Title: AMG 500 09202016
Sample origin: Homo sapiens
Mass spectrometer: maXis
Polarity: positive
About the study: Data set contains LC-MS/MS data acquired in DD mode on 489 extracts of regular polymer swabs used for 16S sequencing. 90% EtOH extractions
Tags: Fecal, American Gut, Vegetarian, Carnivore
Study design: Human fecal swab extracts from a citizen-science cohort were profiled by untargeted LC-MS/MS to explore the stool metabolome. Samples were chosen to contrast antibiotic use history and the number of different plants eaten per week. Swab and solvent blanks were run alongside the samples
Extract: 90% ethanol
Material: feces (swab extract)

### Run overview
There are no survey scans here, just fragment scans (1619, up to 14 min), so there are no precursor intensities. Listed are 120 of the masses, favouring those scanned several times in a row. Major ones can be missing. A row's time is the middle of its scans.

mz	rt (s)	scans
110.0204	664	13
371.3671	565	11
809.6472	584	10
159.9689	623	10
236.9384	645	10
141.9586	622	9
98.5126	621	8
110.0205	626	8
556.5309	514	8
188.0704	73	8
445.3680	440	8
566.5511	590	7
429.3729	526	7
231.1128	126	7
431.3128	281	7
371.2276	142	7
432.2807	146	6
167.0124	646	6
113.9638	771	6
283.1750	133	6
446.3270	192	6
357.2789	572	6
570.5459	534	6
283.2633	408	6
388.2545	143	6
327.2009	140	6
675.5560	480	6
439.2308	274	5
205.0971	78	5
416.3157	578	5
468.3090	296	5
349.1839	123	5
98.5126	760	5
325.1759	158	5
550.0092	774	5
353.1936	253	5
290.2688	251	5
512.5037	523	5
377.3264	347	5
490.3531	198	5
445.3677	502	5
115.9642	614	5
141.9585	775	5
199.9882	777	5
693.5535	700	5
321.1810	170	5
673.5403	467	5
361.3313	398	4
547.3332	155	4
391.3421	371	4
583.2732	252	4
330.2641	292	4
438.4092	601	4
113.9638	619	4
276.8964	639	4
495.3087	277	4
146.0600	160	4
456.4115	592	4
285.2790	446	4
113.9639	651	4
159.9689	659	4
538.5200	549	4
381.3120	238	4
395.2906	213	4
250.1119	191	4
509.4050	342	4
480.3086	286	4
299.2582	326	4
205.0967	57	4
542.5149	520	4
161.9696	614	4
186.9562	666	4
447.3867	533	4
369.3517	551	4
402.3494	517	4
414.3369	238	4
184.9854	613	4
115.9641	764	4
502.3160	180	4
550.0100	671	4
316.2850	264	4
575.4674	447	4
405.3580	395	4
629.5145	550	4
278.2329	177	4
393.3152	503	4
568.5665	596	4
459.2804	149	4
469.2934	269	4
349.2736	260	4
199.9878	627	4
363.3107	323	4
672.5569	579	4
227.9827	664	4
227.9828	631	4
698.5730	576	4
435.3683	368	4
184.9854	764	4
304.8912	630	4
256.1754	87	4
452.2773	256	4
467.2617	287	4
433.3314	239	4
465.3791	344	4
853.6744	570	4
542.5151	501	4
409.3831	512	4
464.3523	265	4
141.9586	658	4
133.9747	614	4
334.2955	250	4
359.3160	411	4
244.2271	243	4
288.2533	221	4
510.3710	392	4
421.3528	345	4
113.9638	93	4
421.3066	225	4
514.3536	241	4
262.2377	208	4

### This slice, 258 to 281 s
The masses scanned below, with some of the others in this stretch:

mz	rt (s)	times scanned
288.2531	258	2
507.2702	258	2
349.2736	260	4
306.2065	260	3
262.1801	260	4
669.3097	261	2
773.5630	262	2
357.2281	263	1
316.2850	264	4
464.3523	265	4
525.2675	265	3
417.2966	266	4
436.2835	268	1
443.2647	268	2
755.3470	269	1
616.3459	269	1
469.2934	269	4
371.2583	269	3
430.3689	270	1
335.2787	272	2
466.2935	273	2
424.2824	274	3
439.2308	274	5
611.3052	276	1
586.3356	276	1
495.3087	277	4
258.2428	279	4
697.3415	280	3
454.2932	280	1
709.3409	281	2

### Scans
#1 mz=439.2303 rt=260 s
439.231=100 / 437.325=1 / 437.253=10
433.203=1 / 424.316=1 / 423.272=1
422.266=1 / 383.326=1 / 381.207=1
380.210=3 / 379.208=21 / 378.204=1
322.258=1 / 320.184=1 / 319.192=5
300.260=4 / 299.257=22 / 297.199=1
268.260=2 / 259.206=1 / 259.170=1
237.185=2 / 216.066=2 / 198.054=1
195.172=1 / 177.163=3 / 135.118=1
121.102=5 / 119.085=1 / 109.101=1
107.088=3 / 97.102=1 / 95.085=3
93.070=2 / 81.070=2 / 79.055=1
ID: Ion C21H36NaO8+, likely [M+Na]+ of C21H36O8; structure open. Confidence 0.98.
Assigned peaks:
- 439.231: C21H36NaO8+ precursor
- 379.208: C19H32NaO6+
- 299.257: C18H35O3+
- 237.185: C15H25O2+
- 121.102: C9H13+
- 109.101: C8H13+
- 95.085: C7H11+
- 93.070: C7H9+
- 81.070: C6H9+

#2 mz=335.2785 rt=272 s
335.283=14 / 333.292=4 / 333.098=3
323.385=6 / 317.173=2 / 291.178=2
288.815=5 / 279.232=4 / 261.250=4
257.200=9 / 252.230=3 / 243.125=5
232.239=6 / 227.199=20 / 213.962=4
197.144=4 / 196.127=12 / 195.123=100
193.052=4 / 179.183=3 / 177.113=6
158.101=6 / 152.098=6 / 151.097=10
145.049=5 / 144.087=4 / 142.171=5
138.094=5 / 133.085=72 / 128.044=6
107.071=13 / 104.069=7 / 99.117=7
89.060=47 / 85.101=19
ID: Ion C18H39O5+, likely [M+H]+ of C18H38O5; structure open. A better scan would help confirm this. Confidence 0.73.
Assigned peaks:
- 335.283: C18H39O5+ precursor
- 195.123: C8H19O5+
- 151.097: C6H15O4+
- 107.071: C4H11O3+
- 99.117: C7H15+
- 85.101: C6H13+
Chance of each structure for C18H38O5 [M+H]+:
- 2-[2-[2-(2-decoxyethoxy)ethoxy]ethoxy]ethanol, CCCCCCCCCCOCCOCCOCCOCCO: 0.10
- something else: 0.90

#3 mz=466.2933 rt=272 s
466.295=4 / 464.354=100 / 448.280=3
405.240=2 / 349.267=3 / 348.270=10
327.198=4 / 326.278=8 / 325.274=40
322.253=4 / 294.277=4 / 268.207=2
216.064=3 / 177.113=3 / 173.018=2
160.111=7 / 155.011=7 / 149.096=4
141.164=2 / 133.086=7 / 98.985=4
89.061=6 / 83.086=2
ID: Lipid: LPE 17:1 (C22H44NO7P, [M+H]+).
Assigned peaks:
- 466.295: C22H45NO7P+ precursor
- 325.274: C20H37O3+
- 160.111: C11H14N+
- 155.011: C3H8O5P+
- 133.086: C6H13O3+

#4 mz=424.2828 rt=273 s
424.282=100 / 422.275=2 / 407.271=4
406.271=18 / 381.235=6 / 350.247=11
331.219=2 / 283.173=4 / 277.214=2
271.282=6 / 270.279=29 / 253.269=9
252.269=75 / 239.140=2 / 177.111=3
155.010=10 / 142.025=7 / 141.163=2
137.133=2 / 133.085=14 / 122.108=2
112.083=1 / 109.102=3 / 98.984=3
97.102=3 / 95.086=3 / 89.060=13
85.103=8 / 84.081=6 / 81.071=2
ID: Ion C20H43NO6P+, likely [M+H]+ of C20H42NO6P; structure open. Confidence 0.85.
Assigned peaks:
- 424.282: C20H43NO6P+ precursor
- 406.271: C20H41NO5P+
- 270.279: C17H36NO+
- 252.269: C17H34N+
- 155.010: C3H8O5P+
- 133.085: C6H13O3+
- 109.102: C8H13+
- 89.060: C4H9O2+
- 84.081: C5H10N+

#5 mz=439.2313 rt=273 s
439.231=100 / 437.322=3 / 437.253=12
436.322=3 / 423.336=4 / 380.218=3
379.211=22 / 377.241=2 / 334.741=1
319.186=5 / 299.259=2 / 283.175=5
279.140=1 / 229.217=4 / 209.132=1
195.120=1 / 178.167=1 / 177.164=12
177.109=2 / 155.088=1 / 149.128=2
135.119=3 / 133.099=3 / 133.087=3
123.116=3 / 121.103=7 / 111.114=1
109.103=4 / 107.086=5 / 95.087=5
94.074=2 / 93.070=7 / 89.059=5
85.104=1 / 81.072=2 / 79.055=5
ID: Ion C21H36NaO8+, likely [M+Na]+ of C21H36O8; structure open. Confidence 0.90.
Assigned peaks:
- 439.231: C21H36NaO8+ precursor
- 380.218: C21H32O6+•
- 379.211: C21H31O6+
- 299.259: C18H35O3+
- 283.175: C12H27O7+
- 229.217: C14H29O2+
- 209.132: C16H17+
- 177.164: C13H21+
- 123.116: C9H15+
- 107.086: C8H11+
- 93.070: C7H9+
- 89.059: C4H9O2+
- 79.055: C6H7+

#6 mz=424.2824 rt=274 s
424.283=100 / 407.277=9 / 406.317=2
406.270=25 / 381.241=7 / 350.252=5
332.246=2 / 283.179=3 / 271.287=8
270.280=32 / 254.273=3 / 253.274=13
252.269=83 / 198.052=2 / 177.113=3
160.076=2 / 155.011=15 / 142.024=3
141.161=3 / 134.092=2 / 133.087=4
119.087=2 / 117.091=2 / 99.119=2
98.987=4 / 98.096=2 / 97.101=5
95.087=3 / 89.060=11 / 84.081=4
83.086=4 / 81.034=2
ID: Ion C20H43NO6P+, likely [M+H]+ of C20H42NO6P; structure open. Confidence 0.86. Class: Glycerophospholipids.
Assigned peaks:
- 424.283: C20H43NO6P+ precursor
- 381.241: C18H38O6P+
- 252.269: C17H34N+
- 155.011: C3H8O5P+
- 97.101: C7H13+
- 89.060: C4H9O2+
- 84.081: C5H10N+
- 83.086: C6H11+

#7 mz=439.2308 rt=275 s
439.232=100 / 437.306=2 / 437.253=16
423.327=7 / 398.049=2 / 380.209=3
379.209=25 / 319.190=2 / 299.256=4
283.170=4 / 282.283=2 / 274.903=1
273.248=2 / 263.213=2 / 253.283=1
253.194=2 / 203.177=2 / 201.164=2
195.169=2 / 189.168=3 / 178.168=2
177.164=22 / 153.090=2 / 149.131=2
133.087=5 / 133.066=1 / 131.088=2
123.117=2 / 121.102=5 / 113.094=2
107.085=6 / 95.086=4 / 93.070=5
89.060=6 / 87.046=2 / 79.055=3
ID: Best ion formula, uncertain: C21H36NaO8+. Confidence 0.83.
Assigned peaks:
- 439.232: C21H36NaO8+ precursor
- 379.209: C19H32NaO6+
- 319.190: C19H27O4+
- 283.170: C19H23O2+
- 201.164: C15H21+
- 177.164: C13H21+
- 133.087: C6H13O3+
- 123.117: C9H15+
- 107.085: C8H11+
- 95.086: C7H11+
- 93.070: C7H9+
- 89.060: C4H9O2+

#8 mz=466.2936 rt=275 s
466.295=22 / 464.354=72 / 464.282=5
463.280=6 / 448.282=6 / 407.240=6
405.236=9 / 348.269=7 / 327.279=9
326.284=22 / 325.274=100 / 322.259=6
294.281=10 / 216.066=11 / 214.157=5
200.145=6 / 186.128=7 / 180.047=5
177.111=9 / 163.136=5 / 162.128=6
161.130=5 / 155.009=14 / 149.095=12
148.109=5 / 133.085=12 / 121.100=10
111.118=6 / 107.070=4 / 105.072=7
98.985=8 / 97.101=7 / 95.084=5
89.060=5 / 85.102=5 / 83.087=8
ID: Fragments are those of a lysophosphatidylethanolamine. Mass fits LPE 17:1, C22H44NO7P, as [M+H]+.
Assigned peaks:
- 466.295: C22H45NO7P+ precursor
- 448.282: C22H43NO6P+
- 325.274: C20H37O3+
- 186.128: C13H16N+
- 162.128: C11H16N+
- 149.095: C10H13O+
- 121.100: C9H13+
- 107.070: C4H11O3+
- 98.985: H4O4P+
- 97.101: C7H13+
- 89.060: C4H9O2+

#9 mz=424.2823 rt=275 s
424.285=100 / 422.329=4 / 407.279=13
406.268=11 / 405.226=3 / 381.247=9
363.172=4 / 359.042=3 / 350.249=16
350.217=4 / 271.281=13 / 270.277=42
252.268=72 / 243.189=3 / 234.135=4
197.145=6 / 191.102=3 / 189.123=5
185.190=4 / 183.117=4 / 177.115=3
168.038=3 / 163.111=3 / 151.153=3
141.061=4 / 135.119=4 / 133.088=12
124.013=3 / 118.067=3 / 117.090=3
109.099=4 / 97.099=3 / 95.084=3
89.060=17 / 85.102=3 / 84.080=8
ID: Fragments with one fitting formula: 89.060 C4H9O2+, 84.080 C5H10N+. Often a marker: 89.060 (polyethylene glycol unit); isomers are possible.

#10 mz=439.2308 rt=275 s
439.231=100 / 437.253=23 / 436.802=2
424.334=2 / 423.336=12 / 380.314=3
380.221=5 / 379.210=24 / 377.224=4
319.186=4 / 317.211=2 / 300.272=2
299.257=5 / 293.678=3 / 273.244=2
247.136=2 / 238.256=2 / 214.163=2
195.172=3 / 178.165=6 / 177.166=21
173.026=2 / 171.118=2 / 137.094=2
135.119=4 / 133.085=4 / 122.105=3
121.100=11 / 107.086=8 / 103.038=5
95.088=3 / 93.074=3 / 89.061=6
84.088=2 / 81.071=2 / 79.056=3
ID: Best ion formula, uncertain: C21H36NaO8+.

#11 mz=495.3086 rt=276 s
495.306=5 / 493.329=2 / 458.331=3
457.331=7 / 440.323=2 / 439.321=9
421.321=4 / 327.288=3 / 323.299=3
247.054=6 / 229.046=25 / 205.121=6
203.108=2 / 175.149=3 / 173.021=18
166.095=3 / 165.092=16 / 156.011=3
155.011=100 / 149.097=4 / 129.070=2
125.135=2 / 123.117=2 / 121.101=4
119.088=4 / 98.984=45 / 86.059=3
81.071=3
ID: Likely the lipid LPG O-18:2 (C24H47O8P, [M+H]+). Confidence 0.71.
Assigned peaks:
- 495.306: C24H48O8P+ precursor
- 173.021: C3H10O6P+
- 165.092: C10H13O2+
- 155.011: C3H8O5P+
- 98.984: H4O4P+

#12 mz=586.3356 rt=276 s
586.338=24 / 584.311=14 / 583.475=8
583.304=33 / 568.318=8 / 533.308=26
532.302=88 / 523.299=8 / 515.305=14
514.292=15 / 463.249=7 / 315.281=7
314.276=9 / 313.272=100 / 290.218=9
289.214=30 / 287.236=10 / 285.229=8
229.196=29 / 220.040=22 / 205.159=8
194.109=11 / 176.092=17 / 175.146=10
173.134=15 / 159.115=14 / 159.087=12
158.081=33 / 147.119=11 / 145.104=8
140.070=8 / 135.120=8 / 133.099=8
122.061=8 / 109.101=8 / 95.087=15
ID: Precursor loses 3 H2O to 532.302. Fragments with one fitting formula: 158.081 C7H12NO3+, 109.101 C8H13+.

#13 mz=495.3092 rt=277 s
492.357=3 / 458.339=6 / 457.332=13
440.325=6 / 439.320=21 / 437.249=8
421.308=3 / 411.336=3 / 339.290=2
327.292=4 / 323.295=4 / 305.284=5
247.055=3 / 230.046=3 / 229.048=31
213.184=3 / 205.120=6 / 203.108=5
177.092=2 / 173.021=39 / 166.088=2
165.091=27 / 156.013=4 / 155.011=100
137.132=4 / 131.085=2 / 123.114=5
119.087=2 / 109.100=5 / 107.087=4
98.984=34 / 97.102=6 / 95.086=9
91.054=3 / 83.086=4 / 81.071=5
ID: Likely the lipid LPG O-18:2 (C24H47O8P, [M+H]+). Confidence 0.71.
Assigned peaks:
- 439.320: C22H48O6P+
- 323.295: C21H39O2+
- 305.284: C21H37O+
- 229.048: C6H14O7P+
- 173.021: C3H10O6P+
- 165.091: C10H13O2+
- 155.011: C3H8O5P+
- 137.132: C10H17+
- 98.984: H4O4P+
- 95.086: C7H11+
- 81.071: C6H9+

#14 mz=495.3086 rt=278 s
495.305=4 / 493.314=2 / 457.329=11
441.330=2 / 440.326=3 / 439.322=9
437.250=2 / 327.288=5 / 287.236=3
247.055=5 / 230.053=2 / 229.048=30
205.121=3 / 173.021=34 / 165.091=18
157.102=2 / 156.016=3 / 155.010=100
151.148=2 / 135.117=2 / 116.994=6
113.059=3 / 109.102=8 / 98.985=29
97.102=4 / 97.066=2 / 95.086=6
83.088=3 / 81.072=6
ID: Ion C24H48O8P+, likely [M+H]+ of C24H47O8P; structure open. Confidence 0.94.
Assigned peaks:
- 495.305: C24H48O8P+ precursor
- 327.288: C20H39O3+
- 229.048: C6H14O7P+
- 173.021: C3H10O6P+
- 165.091: C10H13O2+
- 155.010: C3H8O5P+
- 109.102: C8H13+
- 98.985: H4O4P+
- 95.086: C7H11+

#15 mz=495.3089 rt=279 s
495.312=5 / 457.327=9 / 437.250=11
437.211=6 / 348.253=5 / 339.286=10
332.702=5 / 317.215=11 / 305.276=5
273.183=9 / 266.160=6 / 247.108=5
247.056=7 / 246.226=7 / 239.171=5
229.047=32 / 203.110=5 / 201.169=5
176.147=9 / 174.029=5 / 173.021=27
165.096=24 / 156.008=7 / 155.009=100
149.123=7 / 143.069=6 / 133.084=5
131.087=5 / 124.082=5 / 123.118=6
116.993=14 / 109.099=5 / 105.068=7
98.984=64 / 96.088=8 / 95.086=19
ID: Best ion formula, uncertain: C24H48O8P+.

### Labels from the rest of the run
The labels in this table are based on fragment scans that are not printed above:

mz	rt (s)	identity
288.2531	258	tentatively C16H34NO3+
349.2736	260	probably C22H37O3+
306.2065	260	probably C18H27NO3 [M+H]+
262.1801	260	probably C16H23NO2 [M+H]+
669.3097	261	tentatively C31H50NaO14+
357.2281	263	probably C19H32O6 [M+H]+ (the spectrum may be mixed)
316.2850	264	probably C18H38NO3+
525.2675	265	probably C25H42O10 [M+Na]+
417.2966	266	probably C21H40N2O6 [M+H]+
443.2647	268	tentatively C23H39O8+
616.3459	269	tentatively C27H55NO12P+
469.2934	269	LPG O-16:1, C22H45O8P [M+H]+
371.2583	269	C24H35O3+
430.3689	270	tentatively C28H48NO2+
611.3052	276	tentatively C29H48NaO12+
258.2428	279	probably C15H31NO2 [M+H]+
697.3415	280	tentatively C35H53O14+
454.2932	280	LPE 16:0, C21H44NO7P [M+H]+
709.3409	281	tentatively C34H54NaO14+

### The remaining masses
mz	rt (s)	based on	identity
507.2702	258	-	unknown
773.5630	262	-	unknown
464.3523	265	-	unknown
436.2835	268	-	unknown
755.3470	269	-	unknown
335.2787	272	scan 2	probably C18H38O5 [M+H]+
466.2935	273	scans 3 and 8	LPE 17:1, C22H44NO7P [M+H]+
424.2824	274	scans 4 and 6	probably C20H42NO6P [M+H]+
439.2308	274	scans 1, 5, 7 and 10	probably C21H36O8 [M+Na]+
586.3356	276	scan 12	unknown
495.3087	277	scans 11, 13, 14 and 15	likely LPG O-18:2, C24H47O8P [M+H]+